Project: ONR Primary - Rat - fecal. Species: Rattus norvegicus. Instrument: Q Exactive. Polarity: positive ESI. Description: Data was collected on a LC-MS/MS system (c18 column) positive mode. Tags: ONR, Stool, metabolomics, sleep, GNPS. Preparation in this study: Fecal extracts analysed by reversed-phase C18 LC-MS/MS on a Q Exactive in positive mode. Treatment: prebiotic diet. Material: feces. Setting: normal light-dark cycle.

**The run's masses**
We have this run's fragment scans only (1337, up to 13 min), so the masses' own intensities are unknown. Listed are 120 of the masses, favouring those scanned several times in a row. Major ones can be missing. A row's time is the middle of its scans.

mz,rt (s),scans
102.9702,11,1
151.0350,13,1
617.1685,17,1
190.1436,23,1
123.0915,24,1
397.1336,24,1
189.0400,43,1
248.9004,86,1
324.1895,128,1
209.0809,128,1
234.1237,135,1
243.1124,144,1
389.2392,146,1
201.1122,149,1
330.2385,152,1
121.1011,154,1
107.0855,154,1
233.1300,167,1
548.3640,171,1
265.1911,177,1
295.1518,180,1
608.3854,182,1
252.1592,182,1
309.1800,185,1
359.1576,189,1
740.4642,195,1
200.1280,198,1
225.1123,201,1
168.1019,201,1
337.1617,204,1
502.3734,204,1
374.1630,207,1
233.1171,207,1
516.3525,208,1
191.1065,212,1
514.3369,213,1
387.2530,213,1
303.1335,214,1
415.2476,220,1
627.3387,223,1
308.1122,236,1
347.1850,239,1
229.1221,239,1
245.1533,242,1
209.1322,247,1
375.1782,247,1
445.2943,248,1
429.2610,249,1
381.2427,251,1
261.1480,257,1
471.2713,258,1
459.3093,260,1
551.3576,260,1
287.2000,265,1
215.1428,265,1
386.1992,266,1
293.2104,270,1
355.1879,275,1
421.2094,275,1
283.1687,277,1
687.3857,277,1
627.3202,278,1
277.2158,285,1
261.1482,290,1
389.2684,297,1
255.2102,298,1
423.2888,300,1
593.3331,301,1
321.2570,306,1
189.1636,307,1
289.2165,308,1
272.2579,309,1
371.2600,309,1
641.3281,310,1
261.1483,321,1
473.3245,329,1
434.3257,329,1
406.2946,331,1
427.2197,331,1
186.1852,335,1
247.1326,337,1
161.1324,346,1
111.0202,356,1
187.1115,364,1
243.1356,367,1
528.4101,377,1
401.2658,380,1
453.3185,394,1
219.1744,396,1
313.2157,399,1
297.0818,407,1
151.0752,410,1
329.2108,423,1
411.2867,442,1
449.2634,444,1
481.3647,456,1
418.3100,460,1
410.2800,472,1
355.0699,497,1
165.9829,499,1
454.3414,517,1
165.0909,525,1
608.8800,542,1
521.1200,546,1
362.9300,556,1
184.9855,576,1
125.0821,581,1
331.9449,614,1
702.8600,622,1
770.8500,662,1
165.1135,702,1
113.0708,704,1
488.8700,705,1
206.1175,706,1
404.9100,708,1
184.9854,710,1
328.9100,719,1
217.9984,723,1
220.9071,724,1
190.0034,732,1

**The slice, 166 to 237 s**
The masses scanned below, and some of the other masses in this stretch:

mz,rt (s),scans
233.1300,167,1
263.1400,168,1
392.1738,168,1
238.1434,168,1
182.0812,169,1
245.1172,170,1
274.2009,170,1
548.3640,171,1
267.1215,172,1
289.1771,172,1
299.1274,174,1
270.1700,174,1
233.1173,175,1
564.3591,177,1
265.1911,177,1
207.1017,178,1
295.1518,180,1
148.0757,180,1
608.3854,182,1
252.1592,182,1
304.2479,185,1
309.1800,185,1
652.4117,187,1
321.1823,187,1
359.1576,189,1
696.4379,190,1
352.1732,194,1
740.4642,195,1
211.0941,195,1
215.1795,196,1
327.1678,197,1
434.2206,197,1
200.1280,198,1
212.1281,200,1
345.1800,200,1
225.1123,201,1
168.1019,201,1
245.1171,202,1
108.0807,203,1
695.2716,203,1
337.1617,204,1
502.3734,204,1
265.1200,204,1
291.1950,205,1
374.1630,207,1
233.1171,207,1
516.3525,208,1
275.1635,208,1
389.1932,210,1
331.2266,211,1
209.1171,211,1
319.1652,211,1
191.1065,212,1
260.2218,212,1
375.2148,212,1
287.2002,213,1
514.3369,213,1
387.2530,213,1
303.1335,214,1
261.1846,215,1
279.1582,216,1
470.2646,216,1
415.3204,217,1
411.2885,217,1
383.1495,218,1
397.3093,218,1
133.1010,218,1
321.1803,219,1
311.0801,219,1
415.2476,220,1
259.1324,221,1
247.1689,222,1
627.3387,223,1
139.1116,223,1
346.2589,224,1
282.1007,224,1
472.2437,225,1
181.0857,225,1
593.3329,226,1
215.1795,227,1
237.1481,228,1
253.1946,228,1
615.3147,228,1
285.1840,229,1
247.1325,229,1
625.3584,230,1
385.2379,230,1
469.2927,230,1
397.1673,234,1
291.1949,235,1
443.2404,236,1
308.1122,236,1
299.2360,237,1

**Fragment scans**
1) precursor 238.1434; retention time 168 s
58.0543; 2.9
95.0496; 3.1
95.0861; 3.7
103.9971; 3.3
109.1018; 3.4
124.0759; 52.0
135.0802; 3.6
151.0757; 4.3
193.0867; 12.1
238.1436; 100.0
Composition C13H20NO3+; not identified further.
Peak formulas, by exact mass:
  238.1436 = precursor
  193.0867 = C11H13O3+
  151.0757 = C9H11O2+
  135.0802 = C9H11O+
  124.0759 = C7H10NO+
  109.1018 = C8H13+
  95.0861 = C7H11+
  95.0496 = C6H7O+

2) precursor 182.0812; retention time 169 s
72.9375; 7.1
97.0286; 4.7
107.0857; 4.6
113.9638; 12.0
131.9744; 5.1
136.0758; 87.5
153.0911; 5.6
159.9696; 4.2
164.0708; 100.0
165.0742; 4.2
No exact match. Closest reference: 3,4-dihydroxyphenylglycol, OCC(O)c1ccc(O)c(O)c1 ([M+H-H2O]+ 153.0546), shifted by +29.0265 (+CH3N). Ion formula C9H12NO3+. Treat the relationship as a lead only.
Peak formulas, by exact mass:
  164.0708 = C9H10NO2+
  136.0758 = C8H10NO+
  107.0857 = C8H11+

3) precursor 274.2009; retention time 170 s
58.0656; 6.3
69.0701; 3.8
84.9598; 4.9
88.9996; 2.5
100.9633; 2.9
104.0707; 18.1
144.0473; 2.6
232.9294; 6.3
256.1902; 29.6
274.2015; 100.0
Composition C14H28NO4+; not identified further. Class: Carboxylic acids and derivatives.
Peak formulas, by exact mass:
  274.2015 = precursor
  256.1902 = C14H26NO3+
  104.0707 = C4H10NO2+
  69.0701 = C5H9+
  58.0656 = C3H8N+

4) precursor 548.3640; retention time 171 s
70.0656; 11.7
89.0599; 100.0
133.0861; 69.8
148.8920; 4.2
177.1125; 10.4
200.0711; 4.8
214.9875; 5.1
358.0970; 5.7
Likely formula C24H50O12 ([M+NH4]+, ion C24H54NO12+). Class: Organooxygen compounds.
Candidates for C24H50O12 [M+NH4]+, with the chance of each:
  CCOCCOCCOCCOCCOCCOCCOCCOCCOCCOCCOCCO (in silico), p=13%
  none of these, p=87%
Peak formulas, by exact mass:
  200.0711 = C12H10NO2+
  177.1125 = C8H17O4+
  133.0861 = C6H13O3+
  89.0599 = C4H9O2+

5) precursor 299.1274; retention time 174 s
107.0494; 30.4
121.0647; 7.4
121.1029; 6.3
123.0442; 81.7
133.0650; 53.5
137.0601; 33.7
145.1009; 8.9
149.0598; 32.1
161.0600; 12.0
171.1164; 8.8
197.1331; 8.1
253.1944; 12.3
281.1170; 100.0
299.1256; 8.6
Likely formula C18H18O4 ([M+H]+, ion C18H19O4+).
Candidates for C18H18O4 [M+H]+, with the chance of each:
  Enterolactone, O=C1OCC(Cc2cccc(O)c2)C1Cc1cccc(O)c1, p=40%
  none of these, p=60%
Peak formulas, by exact mass:
  299.1256 = precursor
  281.1170 = C18H17O3+
  197.1331 = C15H17+
  171.1164 = C13H15+
  161.0600 = C10H9O2+
  149.0598 = C9H9O2+
  145.1009 = C11H13+
  137.0601 = C8H9O2+
  133.0650 = C9H9O+
  123.0442 = C7H7O2+
  121.0647 = C8H9O+
  107.0494 = C7H7O+

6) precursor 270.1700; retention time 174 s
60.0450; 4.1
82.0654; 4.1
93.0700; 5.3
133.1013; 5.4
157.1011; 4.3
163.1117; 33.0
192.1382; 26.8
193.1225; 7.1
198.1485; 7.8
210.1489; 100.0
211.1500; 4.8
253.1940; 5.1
Tentative composition C14H24NO4+.
Peak formulas, by exact mass:
  210.1489 = C12H20NO2+
  198.1485 = C11H20NO2+
  193.1225 = C12H17O2+
  192.1382 = C12H18NO+
  163.1117 = C11H15O+
  157.1011 = C12H13+
  133.1013 = C10H13+
  93.0700 = C7H9+
  82.0654 = C5H8N+
  60.0450 = C2H6NO+

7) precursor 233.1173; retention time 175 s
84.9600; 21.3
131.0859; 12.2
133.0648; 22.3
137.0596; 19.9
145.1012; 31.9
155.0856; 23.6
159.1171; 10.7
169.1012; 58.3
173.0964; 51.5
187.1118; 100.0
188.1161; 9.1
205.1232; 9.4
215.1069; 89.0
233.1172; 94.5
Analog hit: Terrecyclic Acid | C=C1C(=O)CC2C3CCC(C(=O)O)C12CC3(C)C | [M+H]+ | delta -16.0313 | -CH4. Ion C14H17O3+, neutral C14H16O3. The formula is firmer than the structure.
Peak formulas, by exact mass:
  233.1172 = precursor
  215.1069 = C14H15O2+
  205.1232 = C13H17O2+
  187.1118 = C13H15O+
  173.0964 = C12H13O+
  169.1012 = C13H13+
  159.1171 = C12H15+
  155.0856 = C12H11+
  145.1012 = C11H13+
  137.0596 = C8H9O2+
  133.0648 = C9H9O+
  131.0859 = C10H11+

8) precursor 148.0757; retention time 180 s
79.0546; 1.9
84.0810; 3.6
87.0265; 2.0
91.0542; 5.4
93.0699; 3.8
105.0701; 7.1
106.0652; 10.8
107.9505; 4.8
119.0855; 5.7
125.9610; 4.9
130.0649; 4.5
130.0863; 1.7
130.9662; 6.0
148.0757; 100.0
Composition C9H10NO+; not identified further.
Candidates for C9H9NO [M+H]+, with the chance of each:
  O=C1CCc2ccccc2N1, p=38%
  2,3-dihydro-1H-quinolin-4-one, O=C1CCNc2ccccc21, p=5%
  none of these, p=57%
Peak formulas, by exact mass:
  148.0757 = precursor
  130.0649 = C9H8N+
  106.0652 = C7H8N+
  105.0701 = C8H9+
  93.0699 = C7H9+
  91.0542 = C7H7+
  79.0546 = C6H7+

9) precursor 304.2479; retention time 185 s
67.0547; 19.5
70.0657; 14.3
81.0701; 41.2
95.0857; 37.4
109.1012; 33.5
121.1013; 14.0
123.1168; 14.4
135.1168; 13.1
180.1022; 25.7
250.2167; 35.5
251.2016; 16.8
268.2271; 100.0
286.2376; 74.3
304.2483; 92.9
Likely formula C16H33NO4 ([M+H]+, ion C16H34NO4+).
Peak formulas, by exact mass:
  304.2483 = precursor
  286.2376 = C16H32NO3+
  268.2271 = C16H30NO2+
  251.2016 = C16H27O2+
  250.2167 = C16H28NO+
  135.1168 = C10H15+
  123.1168 = C9H15+
  121.1013 = C9H13+
  109.1012 = C8H13+
  95.0857 = C7H11+
  81.0701 = C6H9+
  70.0657 = C4H8N+
  67.0547 = C5H7+

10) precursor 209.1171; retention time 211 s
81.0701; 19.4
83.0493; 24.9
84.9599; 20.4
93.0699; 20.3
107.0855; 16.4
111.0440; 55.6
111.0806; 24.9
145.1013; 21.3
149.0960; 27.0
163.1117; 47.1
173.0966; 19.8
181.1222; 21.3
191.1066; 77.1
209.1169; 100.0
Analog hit: 5-(6-Methyl-6-hydroxyheptyl)furan-2(5H)-one | CC(C)(O)CCCCCC1C=CC(=O)O1 | [M+H-H2O]+ | delta +13.9793 | +O -H2. That gives C12H17O3+. The formula is firmer than the structure.
Peak formulas, by exact mass:
  209.1169 = precursor
  191.1066 = C12H15O2+
  173.0966 = C12H13O+
  163.1117 = C11H15O+
  149.0960 = C10H13O+
  111.0806 = C7H11O+
  111.0440 = C6H7O2+
  107.0855 = C8H11+
  93.0699 = C7H9+
  83.0493 = C5H7O+
  81.0701 = C6H9+

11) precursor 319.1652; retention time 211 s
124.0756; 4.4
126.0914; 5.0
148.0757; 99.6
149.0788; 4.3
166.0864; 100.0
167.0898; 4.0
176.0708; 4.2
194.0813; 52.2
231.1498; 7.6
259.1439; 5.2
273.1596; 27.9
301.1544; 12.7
Likely formula C17H22N2O4 ([M+H]+, ion C17H23N2O4+).
Peak formulas, by exact mass:
  301.1544 = C17H21N2O3+
  273.1596 = C16H21N2O2+
  259.1439 = C15H19N2O2+
  231.1498 = C14H19N2O+
  194.0813 = C10H12NO3+
  176.0708 = C10H10NO2+
  166.0864 = C9H12NO2+
  148.0757 = C9H10NO+
  126.0914 = C7H12NO+
  124.0756 = C7H10NO+

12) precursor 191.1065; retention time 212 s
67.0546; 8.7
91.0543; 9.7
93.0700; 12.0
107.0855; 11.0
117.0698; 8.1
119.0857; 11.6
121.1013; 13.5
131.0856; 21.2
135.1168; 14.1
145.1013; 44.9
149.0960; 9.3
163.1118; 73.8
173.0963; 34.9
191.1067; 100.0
Composition C12H15O2+; not identified further.
Peak formulas, by exact mass:
  191.1067 = precursor
  173.0963 = C12H13O+
  163.1118 = C11H15O+
  149.0960 = C10H13O+
  145.1013 = C11H13+
  135.1168 = C10H15+
  131.0856 = C10H11+
  121.1013 = C9H13+
  119.0857 = C9H11+
  117.0698 = C9H9+
  107.0855 = C8H11+
  93.0700 = C7H9+
  91.0543 = C7H7+
  67.0546 = C5H7+

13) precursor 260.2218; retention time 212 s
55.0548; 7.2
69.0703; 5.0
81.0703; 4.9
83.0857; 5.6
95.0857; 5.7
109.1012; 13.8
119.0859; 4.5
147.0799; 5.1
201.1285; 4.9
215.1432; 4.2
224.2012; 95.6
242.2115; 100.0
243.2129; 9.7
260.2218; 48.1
Likely formula C14H29NO3 ([M+H]+, ion C14H30NO3+). Class: Fatty Acyls.
Peak formulas, by exact mass:
  260.2218 = precursor
  242.2115 = C14H28NO2+
  224.2012 = C14H26NO+
  119.0859 = C9H11+
  109.1012 = C8H13+
  95.0857 = C7H11+
  83.0857 = C6H11+
  81.0703 = C6H9+
  69.0703 = C5H9+
  55.0548 = C4H7+

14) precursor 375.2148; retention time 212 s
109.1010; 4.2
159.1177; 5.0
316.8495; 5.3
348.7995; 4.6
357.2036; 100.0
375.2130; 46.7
Composition C20H32NaO5+; not identified further.
Candidates for C20H32O5 [M+Na]+, with the chance of each:
  Prostaglandin E2, CCCCCC(O)C=CC1C(O)CC(=O)C1CC=CCCCC(=O)O, p=39%
  PGI2, CCCCCC(O)C=CC1C(O)CC2OC(=CCCCC(=O)O)CC21, p=9%
  PGD2 (LMFA03010004), CCCCCC(O)C=CC1C(=O)CC(O)C1CC=CCCCC(=O)O, p=5%
  none of these, p=47%
Peak formulas, by exact mass:
  375.2130 = precursor
  357.2036 = C20H30NaO4+
  159.1177 = C12H15+
  109.1010 = C8H13+

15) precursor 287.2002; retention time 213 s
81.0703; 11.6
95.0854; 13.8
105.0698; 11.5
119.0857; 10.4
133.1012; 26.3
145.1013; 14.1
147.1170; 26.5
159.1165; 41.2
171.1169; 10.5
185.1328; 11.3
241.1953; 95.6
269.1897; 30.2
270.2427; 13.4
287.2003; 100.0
Composition C19H27O2+; not identified further.
Peak formulas, by exact mass:
  287.2003 = precursor
  269.1897 = C19H25O+
  241.1953 = C18H25+
  185.1328 = C14H17+
  171.1169 = C13H15+
  159.1165 = C12H15+
  147.1170 = C11H15+
  145.1013 = C11H13+
  133.1012 = C10H13+
  119.0857 = C9H11+
  105.0698 = C8H9+
  95.0854 = C7H11+
  81.0703 = C6H9+

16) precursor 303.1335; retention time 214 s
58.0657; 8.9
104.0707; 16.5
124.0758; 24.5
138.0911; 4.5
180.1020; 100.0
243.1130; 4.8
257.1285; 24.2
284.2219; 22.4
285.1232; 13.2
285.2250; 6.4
Likely formula C16H18N2O4 ([M+H]+, ion C16H19N2O4+).
Candidates for C16H18N2O4 [M+H]+, with the chance of each:
  C=CC1=C(C)C(=CC2=C(C)C(CCC(=O)O)C(=O)N2)NC1=O, p=17%
  none of these, p=83%
Peak formulas, by exact mass:
  285.1232 = C16H17N2O3+
  257.1285 = C15H17N2O2+
  243.1130 = C14H15N2O2+
  180.1020 = C10H14NO2+
  138.0911 = C8H12NO+
  124.0758 = C7H10NO+
  104.0707 = C4H10NO2+
  58.0657 = C3H8N+

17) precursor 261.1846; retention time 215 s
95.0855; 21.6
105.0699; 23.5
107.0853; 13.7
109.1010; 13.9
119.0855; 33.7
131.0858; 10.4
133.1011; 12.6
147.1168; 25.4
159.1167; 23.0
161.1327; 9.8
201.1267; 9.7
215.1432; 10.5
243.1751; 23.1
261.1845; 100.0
Composition C17H25O2+; not identified further.
Peak formulas, by exact mass:
  261.1845 = precursor
  243.1751 = C17H23O+
  215.1432 = C15H19O+
  201.1267 = C14H17O+
  161.1327 = C12H17+
  159.1167 = C12H15+
  147.1168 = C11H15+
  133.1011 = C10H13+
  131.0858 = C10H11+
  119.0855 = C9H11+
  109.1010 = C8H13+
  107.0853 = C8H11+
  105.0699 = C8H9+
  95.0855 = C7H11+

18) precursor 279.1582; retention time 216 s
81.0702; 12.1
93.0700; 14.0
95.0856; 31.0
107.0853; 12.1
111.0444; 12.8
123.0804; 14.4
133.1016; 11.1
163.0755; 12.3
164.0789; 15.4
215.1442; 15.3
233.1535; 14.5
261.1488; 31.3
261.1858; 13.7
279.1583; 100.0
Composition C16H23O4+; not identified further.
Peak formulas, by exact mass:
  279.1583 = precursor
  261.1488 = C16H21O3+
  233.1535 = C15H21O2+
  163.0755 = C10H11O2+
  133.1016 = C10H13+
  123.0804 = C8H11O+
  111.0444 = C6H7O2+
  107.0853 = C8H11+
  95.0856 = C7H11+
  93.0700 = C7H9+
  81.0702 = C6H9+

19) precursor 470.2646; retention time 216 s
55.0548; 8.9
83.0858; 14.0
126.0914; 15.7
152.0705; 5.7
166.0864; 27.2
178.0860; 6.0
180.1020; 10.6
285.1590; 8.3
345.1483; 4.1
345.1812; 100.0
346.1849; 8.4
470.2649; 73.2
Composition C26H36N3O5+; not identified further. May be an in-source fragment.
Peak formulas, by exact mass:
  470.2649 = precursor
  345.1812 = C19H25N2O4+
  345.1483 = C23H21O3+
  285.1590 = C17H21N2O2+
  180.1020 = C10H14NO2+
  178.0860 = C10H12NO2+
  166.0864 = C9H12NO2+
  152.0705 = C8H10NO2+
  126.0914 = C7H12NO+
  83.0858 = C6H11+
  55.0548 = C4H7+

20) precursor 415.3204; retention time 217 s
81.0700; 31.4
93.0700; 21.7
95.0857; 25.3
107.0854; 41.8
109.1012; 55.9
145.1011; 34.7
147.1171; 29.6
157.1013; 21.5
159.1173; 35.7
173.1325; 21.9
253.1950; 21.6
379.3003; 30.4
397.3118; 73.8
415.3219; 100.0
Composition C27H43O3+; not identified further. Class: Steroids and steroid derivatives.
Peak formulas, by exact mass:
  415.3219 = precursor
  397.3118 = C27H41O2+
  379.3003 = C27H39O+
  253.1950 = C19H25+
  173.1325 = C13H17+
  159.1173 = C12H15+
  157.1013 = C12H13+
  147.1171 = C11H15+
  145.1011 = C11H13+
  109.1012 = C8H13+
  107.0854 = C8H11+
  95.0857 = C7H11+
  93.0700 = C7H9+
  81.0700 = C6H9+

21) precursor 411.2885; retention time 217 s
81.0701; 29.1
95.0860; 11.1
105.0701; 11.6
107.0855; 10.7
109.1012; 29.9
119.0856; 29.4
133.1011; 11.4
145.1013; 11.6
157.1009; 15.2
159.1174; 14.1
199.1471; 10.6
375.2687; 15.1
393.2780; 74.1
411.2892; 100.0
Composition C27H39O3+; not identified further.
Peak formulas, by exact mass:
  411.2892 = precursor
  393.2780 = C27H37O2+
  375.2687 = C27H35O+
  159.1174 = C12H15+
  157.1009 = C12H13+
  145.1013 = C11H13+
  133.1011 = C10H13+
  119.0856 = C9H11+
  109.1012 = C8H13+
  107.0855 = C8H11+
  105.0701 = C8H9+
  95.0860 = C7H11+
  81.0701 = C6H9+

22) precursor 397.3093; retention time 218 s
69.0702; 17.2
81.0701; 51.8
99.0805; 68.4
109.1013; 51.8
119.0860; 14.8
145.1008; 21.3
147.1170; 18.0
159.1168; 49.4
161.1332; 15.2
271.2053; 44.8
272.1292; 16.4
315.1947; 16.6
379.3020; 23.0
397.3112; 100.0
Composition C27H41O2+; not identified further.
Peak formulas, by exact mass:
  397.3112 = precursor
  271.2053 = C19H27O+
  161.1332 = C12H17+
  159.1168 = C12H15+
  147.1170 = C11H15+
  145.1008 = C11H13+
  119.0860 = C9H11+
  109.1013 = C8H13+
  99.0805 = C6H11O+
  81.0701 = C6H9+
  69.0702 = C5H9+

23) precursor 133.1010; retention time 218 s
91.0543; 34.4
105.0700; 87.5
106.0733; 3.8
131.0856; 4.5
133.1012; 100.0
Composition C10H13+; not identified further.
Peak formulas, by exact mass:
  133.1012 = precursor
  105.0700 = C8H9+
  91.0543 = C7H7+

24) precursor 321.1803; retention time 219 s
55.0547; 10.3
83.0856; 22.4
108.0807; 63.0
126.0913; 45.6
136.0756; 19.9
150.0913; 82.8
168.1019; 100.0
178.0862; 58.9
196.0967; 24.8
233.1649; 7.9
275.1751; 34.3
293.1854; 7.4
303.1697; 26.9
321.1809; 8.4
Composition C17H25N2O4+; not identified further.
Peak formulas, by exact mass:
  321.1809 = precursor
  303.1697 = C17H23N2O3+
  293.1854 = C16H25N2O3+
  275.1751 = C16H23N2O2+
  233.1649 = C14H21N2O+
  196.0967 = C10H14NO3+
  178.0862 = C10H12NO2+
  168.1019 = C9H14NO2+
  150.0913 = C9H12NO+
  136.0756 = C8H10NO+
  126.0913 = C7H12NO+
  108.0807 = C7H10N+
  83.0856 = C6H11+
  55.0547 = C4H7+

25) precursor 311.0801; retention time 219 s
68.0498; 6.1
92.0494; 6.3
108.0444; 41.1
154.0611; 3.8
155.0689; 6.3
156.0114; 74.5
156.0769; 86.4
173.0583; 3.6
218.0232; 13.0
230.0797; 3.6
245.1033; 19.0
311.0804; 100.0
Neutral formula C12H14N4O4S ([M+H]+); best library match Sulfadimethoxine, SMILES COc1cc(NS(=O)(=O)c2ccc(N)cc2)nc(OC)n1. The isomer Sulfadoxine (COc1ncnc(NS(=O)(=O)c2ccc(N)cc2)c1OC) fits about as well.
Peak formulas, by exact mass:
  311.0804 = precursor
  245.1033 = C12H13N4O2+
  218.0232 = C6H8N3O4S+
  156.0769 = C6H10N3O2+
  156.0114 = C6H6NO2S+
  154.0611 = C6H8N3O2+
  108.0444 = C6H6NO+
  92.0494 = C6H6N+

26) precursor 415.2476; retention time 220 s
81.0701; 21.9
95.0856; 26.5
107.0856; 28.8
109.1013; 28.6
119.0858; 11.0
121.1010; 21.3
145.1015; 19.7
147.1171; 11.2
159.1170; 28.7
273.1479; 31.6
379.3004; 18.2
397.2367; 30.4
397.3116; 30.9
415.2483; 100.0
Composition C25H35O5+; not identified further.
Peak formulas, by exact mass:
  415.2483 = precursor
  397.2367 = C25H33O4+
  273.1479 = C17H21O3+
  159.1170 = C12H15+
  147.1171 = C11H15+
  145.1015 = C11H13+
  121.1010 = C9H13+
  119.0858 = C9H11+
  109.1013 = C8H13+
  107.0856 = C8H11+
  95.0856 = C7H11+
  81.0701 = C6H9+

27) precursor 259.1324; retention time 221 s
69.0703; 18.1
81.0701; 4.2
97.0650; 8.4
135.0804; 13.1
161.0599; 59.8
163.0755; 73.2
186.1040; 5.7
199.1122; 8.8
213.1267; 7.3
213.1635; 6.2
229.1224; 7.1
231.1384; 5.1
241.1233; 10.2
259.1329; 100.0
Composition C16H19O3+; not identified further.
Peak formulas, by exact mass:
  259.1329 = precursor
  241.1233 = C16H17O2+
  231.1384 = C15H19O2+
  229.1224 = C15H17O2+
  213.1267 = C15H17O+
  199.1122 = C14H15O+
  163.0755 = C10H11O2+
  161.0599 = C10H9O2+
  135.0804 = C9H11O+
  97.0650 = C6H9O+
  81.0701 = C6H9+
  69.0703 = C5H9+

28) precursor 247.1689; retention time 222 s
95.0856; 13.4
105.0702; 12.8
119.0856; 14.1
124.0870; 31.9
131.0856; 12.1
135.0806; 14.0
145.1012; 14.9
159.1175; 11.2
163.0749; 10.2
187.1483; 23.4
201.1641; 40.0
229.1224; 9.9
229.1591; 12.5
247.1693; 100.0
Composition C16H23O2+; not identified further.
Peak formulas, by exact mass:
  247.1693 = precursor
  229.1591 = C16H21O+
  201.1641 = C15H21+
  187.1483 = C14H19+
  163.0749 = C10H11O2+
  159.1175 = C12H15+
  145.1012 = C11H13+
  135.0806 = C9H11O+
  131.0856 = C10H11+
  119.0856 = C9H11+
  105.0702 = C8H9+
  95.0856 = C7H11+

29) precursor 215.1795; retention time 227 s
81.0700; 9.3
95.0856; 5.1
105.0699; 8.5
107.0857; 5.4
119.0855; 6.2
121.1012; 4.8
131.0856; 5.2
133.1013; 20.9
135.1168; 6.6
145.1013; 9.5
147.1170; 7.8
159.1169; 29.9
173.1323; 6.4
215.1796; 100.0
Composition C16H23+; not identified further.
Peak formulas, by exact mass:
  215.1796 = precursor
  173.1323 = C13H17+
  159.1169 = C12H15+
  147.1170 = C11H15+
  145.1013 = C11H13+
  135.1168 = C10H15+
  133.1013 = C10H13+
  131.0856 = C10H11+
  121.1012 = C9H13+
  119.0855 = C9H11+
  107.0857 = C8H11+
  105.0699 = C8H9+
  95.0856 = C7H11+
  81.0700 = C6H9+

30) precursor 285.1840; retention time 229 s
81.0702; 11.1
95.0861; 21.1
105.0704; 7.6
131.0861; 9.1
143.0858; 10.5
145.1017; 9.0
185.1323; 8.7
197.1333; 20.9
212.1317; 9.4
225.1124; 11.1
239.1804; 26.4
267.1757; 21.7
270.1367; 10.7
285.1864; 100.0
Composition C19H25O2+; not identified further.
Peak formulas, by exact mass:
  285.1864 = precursor
  267.1757 = C19H23O+
  239.1804 = C18H23+
  197.1333 = C15H17+
  185.1323 = C14H17+
  145.1017 = C11H13+
  143.0858 = C11H11+
  131.0861 = C10H11+
  105.0704 = C8H9+
  95.0861 = C7H11+
  81.0702 = C6H9+

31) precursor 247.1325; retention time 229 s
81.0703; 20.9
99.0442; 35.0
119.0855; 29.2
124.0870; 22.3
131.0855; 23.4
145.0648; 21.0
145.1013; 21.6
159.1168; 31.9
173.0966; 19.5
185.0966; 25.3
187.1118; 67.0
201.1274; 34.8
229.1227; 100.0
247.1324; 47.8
Composition C15H19O3+; not identified further.
Peak formulas, by exact mass:
  247.1324 = precursor
  229.1227 = C15H17O2+
  201.1274 = C14H17O+
  187.1118 = C13H15O+
  185.0966 = C13H13O+
  173.0966 = C12H13O+
  159.1168 = C12H15+
  145.1013 = C11H13+
  145.0648 = C10H9O+
  131.0855 = C10H11+
  119.0855 = C9H11+
  99.0442 = C5H7O2+
  81.0703 = C6H9+

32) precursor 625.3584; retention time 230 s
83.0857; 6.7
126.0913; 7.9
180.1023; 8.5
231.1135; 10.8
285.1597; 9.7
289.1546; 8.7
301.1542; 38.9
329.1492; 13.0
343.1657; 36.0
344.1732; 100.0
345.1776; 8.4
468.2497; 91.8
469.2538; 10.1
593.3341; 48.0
Likely formula C34H48N4O7 ([M+H]+, ion C34H49N4O7+). Class: Tetrapyrroles and derivatives.
Peak formulas, by exact mass:
  593.3341 = C33H45N4O6+
  468.2497 = C26H34N3O5+
  344.1732 = C19H24N2O4+•
  343.1657 = C19H23N2O4+
  329.1492 = C18H21N2O4+
  301.1542 = C17H21N2O3+
  289.1546 = C16H21N2O3+
  285.1597 = C17H21N2O2+
  231.1135 = C13H15N2O2+
  180.1023 = C10H14NO2+
  126.0913 = C7H12NO+
  83.0857 = C6H11+

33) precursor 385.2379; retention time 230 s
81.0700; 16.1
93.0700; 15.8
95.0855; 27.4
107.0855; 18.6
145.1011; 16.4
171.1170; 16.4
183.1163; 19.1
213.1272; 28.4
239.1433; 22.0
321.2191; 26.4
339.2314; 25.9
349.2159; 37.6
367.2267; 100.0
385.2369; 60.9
Composition C24H33O4+; not identified further. Class: Steroids and steroid derivatives.
Peak formulas, by exact mass:
  385.2369 = precursor
  367.2267 = C24H31O3+
  349.2159 = C24H29O2+
  339.2314 = C23H31O2+
  239.1433 = C17H19O+
  213.1272 = C15H17O+
  183.1163 = C14H15+
  171.1170 = C13H15+
  145.1011 = C11H13+
  107.0855 = C8H11+
  95.0855 = C7H11+
  93.0700 = C7H9+
  81.0700 = C6H9+

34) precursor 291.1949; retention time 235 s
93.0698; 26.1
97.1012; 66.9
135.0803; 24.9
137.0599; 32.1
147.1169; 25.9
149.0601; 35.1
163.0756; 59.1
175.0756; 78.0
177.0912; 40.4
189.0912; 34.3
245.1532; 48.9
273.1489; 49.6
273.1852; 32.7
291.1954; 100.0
Composition C18H27O3+; not identified further.
Peak formulas, by exact mass:
  291.1954 = precursor
  273.1852 = C18H25O2+
  245.1532 = C16H21O2+
  189.0912 = C12H13O2+
  177.0912 = C11H13O2+
  175.0756 = C11H11O2+
  163.0756 = C10H11O2+
  149.0601 = C9H9O2+
  147.1169 = C11H15+
  137.0599 = C8H9O2+
  135.0803 = C9H11O+
  97.1012 = C7H13+
  93.0698 = C7H9+

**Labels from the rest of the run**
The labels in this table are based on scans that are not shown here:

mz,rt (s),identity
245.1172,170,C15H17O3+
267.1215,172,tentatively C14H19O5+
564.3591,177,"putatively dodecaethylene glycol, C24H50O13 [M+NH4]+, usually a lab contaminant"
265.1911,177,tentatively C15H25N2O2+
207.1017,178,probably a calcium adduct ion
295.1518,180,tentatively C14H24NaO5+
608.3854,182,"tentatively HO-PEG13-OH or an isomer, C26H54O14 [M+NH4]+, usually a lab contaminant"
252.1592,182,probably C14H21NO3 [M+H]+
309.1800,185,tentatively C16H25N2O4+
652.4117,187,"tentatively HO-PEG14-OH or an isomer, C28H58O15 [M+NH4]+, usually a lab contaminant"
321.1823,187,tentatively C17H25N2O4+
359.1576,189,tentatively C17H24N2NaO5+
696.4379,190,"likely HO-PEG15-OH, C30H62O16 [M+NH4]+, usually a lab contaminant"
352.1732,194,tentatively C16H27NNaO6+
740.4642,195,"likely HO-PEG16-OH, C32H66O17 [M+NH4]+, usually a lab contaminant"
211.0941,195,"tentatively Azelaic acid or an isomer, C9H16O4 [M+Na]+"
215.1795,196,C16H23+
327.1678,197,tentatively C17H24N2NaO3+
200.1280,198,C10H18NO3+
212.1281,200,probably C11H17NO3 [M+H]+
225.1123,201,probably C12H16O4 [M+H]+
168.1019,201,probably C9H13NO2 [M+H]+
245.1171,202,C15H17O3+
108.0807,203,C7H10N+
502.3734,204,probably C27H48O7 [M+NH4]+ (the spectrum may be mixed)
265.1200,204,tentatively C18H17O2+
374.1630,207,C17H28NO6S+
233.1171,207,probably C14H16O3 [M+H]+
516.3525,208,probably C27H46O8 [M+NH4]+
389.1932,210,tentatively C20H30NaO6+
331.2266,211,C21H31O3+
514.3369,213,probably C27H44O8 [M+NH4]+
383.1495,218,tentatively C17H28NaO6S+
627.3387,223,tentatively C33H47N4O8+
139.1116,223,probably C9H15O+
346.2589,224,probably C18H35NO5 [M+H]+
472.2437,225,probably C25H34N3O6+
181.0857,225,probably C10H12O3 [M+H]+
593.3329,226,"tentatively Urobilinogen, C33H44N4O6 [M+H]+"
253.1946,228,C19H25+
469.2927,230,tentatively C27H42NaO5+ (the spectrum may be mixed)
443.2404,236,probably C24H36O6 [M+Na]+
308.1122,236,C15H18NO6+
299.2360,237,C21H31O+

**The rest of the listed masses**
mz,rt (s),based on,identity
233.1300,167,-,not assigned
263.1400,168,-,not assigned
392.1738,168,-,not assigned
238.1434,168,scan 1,C13H20NO3+
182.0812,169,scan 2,C9H12NO3+
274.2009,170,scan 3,C14H28NO4+
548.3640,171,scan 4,"probably C24H50O12 [M+NH4]+, in a PEG-type series, so probably a contaminant"
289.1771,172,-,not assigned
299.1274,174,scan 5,probably C18H18O4 [M+H]+
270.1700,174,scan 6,tentatively C14H24NO4+
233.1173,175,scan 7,probably C14H16O3 [M+H]+
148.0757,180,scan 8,C9H10NO+
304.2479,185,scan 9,probably C16H33NO4 [M+H]+
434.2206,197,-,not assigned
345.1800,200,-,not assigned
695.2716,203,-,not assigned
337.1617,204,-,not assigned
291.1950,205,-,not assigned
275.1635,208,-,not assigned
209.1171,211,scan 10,C12H17O3+
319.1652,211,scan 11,probably C17H22N2O4 [M+H]+
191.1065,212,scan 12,C12H15O2+
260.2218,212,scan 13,probably C14H29NO3 [M+H]+
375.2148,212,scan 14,C20H32NaO5+
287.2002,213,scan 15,C19H27O2+
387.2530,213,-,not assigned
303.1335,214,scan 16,probably C16H18N2O4 [M+H]+
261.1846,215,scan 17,C17H25O2+
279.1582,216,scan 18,C16H23O4+
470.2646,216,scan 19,probably C26H36N3O5+
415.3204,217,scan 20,C27H43O3+
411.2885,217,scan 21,C27H39O3+
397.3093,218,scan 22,C27H41O2+
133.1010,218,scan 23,C10H13+
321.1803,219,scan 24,C17H25N2O4+
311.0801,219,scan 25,"putatively Sulfadimethoxine or an isomer, C12H14N4O4S [M+H]+, often an added standard"
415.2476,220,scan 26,C25H35O5+
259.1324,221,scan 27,C16H19O3+
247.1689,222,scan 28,C16H23O2+
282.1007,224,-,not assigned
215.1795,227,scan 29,C16H23+
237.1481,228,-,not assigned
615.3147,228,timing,probably [M+Na]+ of the molecule that gives 593.3329 (tentatively Urobilinogen)
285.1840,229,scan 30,C19H25O2+
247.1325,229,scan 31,C15H19O3+
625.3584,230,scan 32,probably C34H48N4O7 [M+H]+
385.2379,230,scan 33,C24H33O4+
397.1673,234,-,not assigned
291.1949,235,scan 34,C18H27O3+

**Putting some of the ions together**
- At 226 s, 2 masses probably come from one molecule, tentatively Urobilinogen (C33H44N4O6): 593.3329 [M+H]+ and 615.3147 [M+Na]+.